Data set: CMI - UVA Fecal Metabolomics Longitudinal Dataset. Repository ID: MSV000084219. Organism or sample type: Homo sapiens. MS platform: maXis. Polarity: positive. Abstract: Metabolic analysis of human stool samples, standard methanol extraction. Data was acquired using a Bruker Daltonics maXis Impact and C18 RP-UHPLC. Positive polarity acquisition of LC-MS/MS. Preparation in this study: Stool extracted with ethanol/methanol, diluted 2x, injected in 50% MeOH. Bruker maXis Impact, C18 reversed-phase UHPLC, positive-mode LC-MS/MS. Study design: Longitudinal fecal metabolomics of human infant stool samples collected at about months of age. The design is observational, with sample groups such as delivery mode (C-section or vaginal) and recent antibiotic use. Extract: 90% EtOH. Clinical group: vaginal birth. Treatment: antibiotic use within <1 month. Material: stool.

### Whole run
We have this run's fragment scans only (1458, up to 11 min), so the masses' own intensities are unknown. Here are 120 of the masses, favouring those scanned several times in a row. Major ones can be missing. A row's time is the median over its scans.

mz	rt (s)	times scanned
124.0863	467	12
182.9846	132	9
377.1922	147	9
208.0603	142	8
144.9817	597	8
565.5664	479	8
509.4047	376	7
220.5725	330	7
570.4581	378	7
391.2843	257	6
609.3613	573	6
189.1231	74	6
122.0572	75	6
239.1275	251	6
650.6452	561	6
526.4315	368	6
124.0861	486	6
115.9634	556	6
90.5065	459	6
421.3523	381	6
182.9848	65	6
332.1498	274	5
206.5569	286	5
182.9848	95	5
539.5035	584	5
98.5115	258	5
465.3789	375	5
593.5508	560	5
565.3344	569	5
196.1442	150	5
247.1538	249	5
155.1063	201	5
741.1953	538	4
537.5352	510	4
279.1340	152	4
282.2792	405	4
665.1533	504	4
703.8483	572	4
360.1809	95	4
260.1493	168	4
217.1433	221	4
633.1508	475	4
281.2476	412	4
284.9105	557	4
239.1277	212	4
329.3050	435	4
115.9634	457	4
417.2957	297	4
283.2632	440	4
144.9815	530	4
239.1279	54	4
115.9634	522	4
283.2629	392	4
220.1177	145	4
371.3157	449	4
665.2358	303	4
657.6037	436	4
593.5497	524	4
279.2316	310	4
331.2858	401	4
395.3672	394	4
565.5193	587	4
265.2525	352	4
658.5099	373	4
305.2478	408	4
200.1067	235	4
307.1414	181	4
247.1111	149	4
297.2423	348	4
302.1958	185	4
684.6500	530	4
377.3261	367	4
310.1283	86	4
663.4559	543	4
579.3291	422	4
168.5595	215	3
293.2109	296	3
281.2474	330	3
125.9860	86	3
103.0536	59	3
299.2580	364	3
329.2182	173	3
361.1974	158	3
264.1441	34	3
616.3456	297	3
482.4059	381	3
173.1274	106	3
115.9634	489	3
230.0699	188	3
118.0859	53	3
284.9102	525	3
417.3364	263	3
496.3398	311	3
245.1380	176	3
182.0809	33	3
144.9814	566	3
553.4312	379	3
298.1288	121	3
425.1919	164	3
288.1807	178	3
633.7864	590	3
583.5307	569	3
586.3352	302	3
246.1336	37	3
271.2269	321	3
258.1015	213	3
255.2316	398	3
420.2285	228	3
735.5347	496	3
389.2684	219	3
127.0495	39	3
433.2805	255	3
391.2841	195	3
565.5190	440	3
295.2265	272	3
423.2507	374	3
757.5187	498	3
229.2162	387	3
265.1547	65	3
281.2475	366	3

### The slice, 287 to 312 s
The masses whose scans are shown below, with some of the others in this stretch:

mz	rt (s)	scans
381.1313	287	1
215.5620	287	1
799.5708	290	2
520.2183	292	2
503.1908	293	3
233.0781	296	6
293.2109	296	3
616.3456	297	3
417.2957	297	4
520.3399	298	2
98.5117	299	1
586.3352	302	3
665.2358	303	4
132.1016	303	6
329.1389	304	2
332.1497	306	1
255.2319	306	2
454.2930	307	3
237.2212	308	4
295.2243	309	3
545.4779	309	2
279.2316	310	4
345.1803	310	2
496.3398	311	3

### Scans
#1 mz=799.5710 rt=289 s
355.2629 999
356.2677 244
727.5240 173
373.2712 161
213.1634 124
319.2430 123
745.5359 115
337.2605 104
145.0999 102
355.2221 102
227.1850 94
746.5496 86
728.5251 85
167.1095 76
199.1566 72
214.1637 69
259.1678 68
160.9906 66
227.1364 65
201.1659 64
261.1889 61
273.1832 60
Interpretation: Best ion formula, uncertain: C48H79O9+.

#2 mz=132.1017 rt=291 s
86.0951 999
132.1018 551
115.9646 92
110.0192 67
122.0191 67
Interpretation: Ion C6H14NO2+, likely [M+H]+ of C6H13NO2; structure open. Class: Carboxylic acids and derivatives.
Annotated peaks: 86.0951 C5H12N+ (loss of CH2O2); 132.1018 precursor
Structure candidates for C6H13NO2 [M+H]+, most likely first: Isoleucine, CCC(C)C(N)C(=O)O 0.11; not listed 0.89

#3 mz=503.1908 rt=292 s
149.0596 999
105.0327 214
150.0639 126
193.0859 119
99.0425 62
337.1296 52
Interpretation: Ion C26H31O10+, likely [M+H]+ of C26H30O10; structure open. This scan alone may not settle the call.
Annotated peaks: 105.0327 C7H5O+; 149.0596 C9H9O2+; 193.0859 C11H13O3+
Structure candidates for C26H30O10 [M+H]+, most likely first: O=C(CCC(=O)OCCOCCOC(=O)c1ccccc1)OCCOCCOC(=O)c1ccccc1 (in silico) 0.11; not listed 0.89

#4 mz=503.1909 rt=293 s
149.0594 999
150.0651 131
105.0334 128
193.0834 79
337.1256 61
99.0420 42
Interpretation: Ion C26H31O10+, likely [M+H]+ of C26H30O10; structure open. This scan alone may not settle the call.
Annotated peaks: 105.0334 C7H5O+; 149.0594 C9H9O2+; 337.1256 C17H21O7+ (loss of C9H10O3)
Structure candidates for C26H30O10 [M+H]+, most likely first: O=C(CCC(=O)OCCOCCOC(=O)c1ccccc1)OCCOCCOC(=O)c1ccccc1 (in silico) 0.11; not listed 0.89

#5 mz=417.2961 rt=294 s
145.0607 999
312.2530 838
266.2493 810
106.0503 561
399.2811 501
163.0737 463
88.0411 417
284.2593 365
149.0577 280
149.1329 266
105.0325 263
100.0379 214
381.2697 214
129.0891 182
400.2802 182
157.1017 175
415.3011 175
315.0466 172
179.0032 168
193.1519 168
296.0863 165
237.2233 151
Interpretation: Best ion formula, uncertain: C21H41N2O6+. This scan alone may not settle the call.

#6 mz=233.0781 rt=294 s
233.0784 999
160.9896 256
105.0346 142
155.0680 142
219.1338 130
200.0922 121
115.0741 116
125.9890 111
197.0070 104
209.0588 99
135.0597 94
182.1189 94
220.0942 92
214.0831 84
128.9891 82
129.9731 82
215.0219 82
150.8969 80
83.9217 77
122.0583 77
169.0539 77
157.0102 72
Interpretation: Best ion formula, uncertain: C11H14NaO4+. This scan alone may not settle the call.

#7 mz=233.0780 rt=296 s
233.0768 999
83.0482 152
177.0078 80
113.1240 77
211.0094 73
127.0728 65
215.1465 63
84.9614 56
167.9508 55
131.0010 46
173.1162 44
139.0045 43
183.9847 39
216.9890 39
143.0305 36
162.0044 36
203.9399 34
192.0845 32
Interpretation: Best ion formula, uncertain: C11H14NaO4+. This scan alone may not settle the call.

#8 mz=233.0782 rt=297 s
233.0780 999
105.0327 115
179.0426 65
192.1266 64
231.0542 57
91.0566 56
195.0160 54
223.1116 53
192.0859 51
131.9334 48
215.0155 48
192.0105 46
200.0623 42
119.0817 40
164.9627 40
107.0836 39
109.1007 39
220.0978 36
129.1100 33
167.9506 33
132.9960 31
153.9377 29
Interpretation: Best ion formula, uncertain: C11H14NaO4+. This scan alone may not settle the call.

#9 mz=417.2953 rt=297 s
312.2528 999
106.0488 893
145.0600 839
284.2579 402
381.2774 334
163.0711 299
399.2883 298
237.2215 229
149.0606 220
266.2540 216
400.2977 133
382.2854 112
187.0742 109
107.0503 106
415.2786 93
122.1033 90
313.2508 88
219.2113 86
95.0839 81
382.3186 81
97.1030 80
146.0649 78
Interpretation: Best ion formula, uncertain: C21H41N2O6+. This scan alone may not settle the call.
Annotated peaks: 106.0488 C3H8NO3+; 145.0600 C5H9N2O3+; 163.0711 C5H11N2O4+; 187.0742 C12H11O2+; 284.2579 C17H34NO2+ (loss of C4H7NO4); 312.2528 C18H34NO3+ (loss of C3H7NO3)

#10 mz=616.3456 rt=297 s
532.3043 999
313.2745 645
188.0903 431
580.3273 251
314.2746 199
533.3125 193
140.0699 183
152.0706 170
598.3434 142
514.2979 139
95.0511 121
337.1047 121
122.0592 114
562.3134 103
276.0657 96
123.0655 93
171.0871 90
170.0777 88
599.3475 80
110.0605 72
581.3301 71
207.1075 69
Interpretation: Best ion formula, uncertain: C27H55NO12P+. This spectrum alone may not be enough to confirm it.

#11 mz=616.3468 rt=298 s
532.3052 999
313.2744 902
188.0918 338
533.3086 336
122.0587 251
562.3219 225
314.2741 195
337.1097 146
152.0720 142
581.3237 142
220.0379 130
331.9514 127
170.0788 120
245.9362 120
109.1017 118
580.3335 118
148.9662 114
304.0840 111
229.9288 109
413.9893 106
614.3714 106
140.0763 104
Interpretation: The ion is C27H55NO12P+. This scan alone may not settle the call.

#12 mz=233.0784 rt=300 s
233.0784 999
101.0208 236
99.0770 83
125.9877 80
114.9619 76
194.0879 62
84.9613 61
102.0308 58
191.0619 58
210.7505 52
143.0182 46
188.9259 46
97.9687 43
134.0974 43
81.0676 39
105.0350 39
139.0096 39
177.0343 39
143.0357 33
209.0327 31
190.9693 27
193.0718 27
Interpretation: Best ion formula, uncertain: C11H14NaO4+. This scan alone may not settle the call.

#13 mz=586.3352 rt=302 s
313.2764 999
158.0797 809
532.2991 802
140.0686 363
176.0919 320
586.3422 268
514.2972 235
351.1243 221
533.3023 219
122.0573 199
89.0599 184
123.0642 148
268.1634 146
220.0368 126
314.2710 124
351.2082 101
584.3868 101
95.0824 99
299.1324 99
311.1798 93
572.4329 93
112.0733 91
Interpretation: Ion C26H53NO11P+, likely [M+H]+ of C26H52NO11P; structure open. This scan alone may not settle the call.
Annotated peaks: 89.0599 C4H9O2+; 123.0642 C4H11O4+; 158.0797 C7H12NO3+; 176.0919 C7H14NO4+; 220.0368 C7H11NO5P+

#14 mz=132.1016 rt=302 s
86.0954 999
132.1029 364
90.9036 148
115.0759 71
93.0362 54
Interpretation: Ion C6H14NO2+, likely [M+H]+ of C6H13NO2; structure open. Class: Carboxylic acids and derivatives.
Annotated peaks: 86.0954 C5H12N+ (loss of CH2O2)

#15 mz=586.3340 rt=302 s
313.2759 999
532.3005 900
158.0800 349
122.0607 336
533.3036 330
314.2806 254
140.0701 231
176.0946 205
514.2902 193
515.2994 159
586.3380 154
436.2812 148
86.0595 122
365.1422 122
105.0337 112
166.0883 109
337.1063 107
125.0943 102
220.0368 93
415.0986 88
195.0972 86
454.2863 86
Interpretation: Ion C26H53NO11P+, likely [M+H]+ of C26H52NO11P; structure open.
Annotated peaks: 86.0595 C4H8NO+; 105.0337 C7H5O+; 140.0701 C7H10NO2+; 158.0800 C7H12NO3+; 220.0368 C7H11NO5P+; 313.2759 C22H35N+•; 436.2812 C21H43NO6P+ (loss of C5H10O5); 514.2902 C26H45NO7P+; 515.2994 C26H46NO7P+•; 532.3005 C26H47NO8P+ (loss of 3 H2O); 586.3380 precursor

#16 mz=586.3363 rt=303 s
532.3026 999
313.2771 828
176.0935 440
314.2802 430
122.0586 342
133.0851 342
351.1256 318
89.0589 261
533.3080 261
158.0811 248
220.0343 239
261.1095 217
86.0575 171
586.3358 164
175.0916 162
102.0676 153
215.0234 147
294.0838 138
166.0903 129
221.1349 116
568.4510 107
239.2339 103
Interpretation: Best ion formula, uncertain: C26H53NO11P+. This scan alone may not settle the call.

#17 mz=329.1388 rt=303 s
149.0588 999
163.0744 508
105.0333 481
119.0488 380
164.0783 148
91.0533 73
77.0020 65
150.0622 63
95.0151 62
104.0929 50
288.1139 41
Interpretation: Tentatively 2-(2-benzoyloxyethoxy)ethyl 4-methylbenzoate, Cc1ccc(C(=O)OCCOCCOC(=O)c2ccccc2)cc1 (C19H20O5, [M+H]+). Class: Benzene and substituted derivatives.
Annotated peaks: 91.0533 C7H7+; 105.0333 C7H5O+; 119.0488 C8H7O+; 149.0588 C9H9O2+ (loss of C10H12O3); 163.0744 C10H11O2+ (loss of C9H10O3)
Structure candidates for C19H20O5 [M+H]+, most likely first: 2-(2-benzoyloxyethoxy)ethyl 4-methylbenzoate, Cc1ccc(C(=O)OCCOCCOC(=O)c2ccccc2)cc1 0.58; not listed 0.42

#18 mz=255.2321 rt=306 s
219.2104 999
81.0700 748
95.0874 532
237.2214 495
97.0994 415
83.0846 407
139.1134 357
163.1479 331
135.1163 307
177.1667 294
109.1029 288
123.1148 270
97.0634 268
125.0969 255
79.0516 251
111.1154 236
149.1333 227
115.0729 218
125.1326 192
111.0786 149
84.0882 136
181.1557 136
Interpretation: The ion is C16H31O2+.

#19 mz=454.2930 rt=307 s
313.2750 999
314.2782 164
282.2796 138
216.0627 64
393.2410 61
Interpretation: The ion is C21H45NO7P+. This scan alone may not settle the call.

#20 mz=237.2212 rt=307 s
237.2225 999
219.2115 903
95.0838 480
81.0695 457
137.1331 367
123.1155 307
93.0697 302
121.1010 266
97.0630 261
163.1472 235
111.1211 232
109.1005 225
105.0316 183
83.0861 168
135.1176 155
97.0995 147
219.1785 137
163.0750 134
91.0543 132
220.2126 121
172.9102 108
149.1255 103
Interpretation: Small ions: 163.1472 C12H19+, 121.1010 C9H13+, 109.1005 C8H13+, 93.0697 C7H9+, 81.0695 C6H9+.

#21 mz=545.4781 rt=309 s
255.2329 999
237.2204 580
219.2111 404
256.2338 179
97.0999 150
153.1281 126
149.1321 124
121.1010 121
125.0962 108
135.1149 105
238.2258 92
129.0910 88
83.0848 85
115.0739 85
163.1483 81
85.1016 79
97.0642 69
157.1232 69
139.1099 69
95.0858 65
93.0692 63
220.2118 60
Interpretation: Small ions: 149.1321 C11H17+, 121.1010 C9H13+, 97.0642 C6H9O+, 93.0692 C7H9+, 83.0848 C6H11+.

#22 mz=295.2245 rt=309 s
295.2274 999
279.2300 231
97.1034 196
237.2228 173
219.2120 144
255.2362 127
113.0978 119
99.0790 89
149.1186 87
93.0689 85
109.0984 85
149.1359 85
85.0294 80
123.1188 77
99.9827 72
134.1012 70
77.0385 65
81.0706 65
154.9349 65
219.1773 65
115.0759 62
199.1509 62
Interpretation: Small ions: 77.0385 C6H5+.

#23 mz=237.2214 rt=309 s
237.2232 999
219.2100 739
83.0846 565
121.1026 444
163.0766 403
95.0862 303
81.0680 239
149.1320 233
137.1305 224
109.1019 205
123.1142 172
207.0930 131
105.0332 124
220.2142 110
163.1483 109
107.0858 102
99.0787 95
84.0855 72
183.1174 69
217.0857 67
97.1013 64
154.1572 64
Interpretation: Neutral losses: H2O to 219.2100. Small ions: 149.1320 C11H17+.

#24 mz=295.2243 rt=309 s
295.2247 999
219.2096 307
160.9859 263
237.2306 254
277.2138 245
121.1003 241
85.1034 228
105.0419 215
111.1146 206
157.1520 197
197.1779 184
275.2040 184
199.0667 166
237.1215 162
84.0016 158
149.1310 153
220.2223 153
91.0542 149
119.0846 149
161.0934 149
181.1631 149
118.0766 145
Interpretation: Neutral losses: H2O to 277.2138. Small ions: 121.1003 C9H13+, 119.0846 C9H11+, 91.0542 C7H7+. Commonly read as 91.0542 (benzyl or tropylium), though other structures fit.

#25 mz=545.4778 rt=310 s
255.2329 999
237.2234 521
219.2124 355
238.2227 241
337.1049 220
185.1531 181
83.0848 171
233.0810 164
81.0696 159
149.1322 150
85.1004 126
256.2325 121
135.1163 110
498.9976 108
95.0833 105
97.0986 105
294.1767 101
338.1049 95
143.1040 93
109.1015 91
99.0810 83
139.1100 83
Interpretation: The ion is C32H65O6+. This scan alone may not settle the call.

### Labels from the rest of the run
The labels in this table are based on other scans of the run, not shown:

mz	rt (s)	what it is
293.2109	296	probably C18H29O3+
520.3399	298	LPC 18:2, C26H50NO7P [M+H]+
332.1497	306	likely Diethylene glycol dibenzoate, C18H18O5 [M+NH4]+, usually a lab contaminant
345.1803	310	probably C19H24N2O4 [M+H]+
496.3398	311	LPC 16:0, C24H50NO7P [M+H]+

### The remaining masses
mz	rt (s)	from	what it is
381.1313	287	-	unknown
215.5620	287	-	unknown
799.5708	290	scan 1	tentatively C48H79O9+
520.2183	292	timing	probably [M+NH4]+ of the molecule that gives 503.1908 (C26H30O10)
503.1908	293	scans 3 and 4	probably C26H30O10 [M+H]+
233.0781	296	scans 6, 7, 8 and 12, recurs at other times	tentatively C11H14NaO4+ (perhaps background, or a peak's tail)
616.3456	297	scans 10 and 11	tentatively C27H55NO12P+
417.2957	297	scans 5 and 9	tentatively C21H41N2O6+
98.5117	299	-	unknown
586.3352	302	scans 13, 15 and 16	probably C26H52NO11P [M+H]+
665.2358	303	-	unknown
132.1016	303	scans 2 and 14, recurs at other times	probably C6H13NO2 [M+H]+ (perhaps background, or a peak's tail)
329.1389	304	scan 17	tentatively 2-(2-benzoyloxyethoxy)ethyl 4-methylbenzoate, C19H20O5 [M+H]+, usually a lab contaminant
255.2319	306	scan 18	probably C16H31O2+
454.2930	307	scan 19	probably C21H45NO7P+
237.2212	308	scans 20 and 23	unknown
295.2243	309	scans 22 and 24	unknown
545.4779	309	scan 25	probably C32H65O6+
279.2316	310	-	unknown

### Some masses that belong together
- At 293 s, 2 masses probably come from one molecule, C26H30O10: 503.1908 [M+H]+ and 520.2183 [M+NH4]+.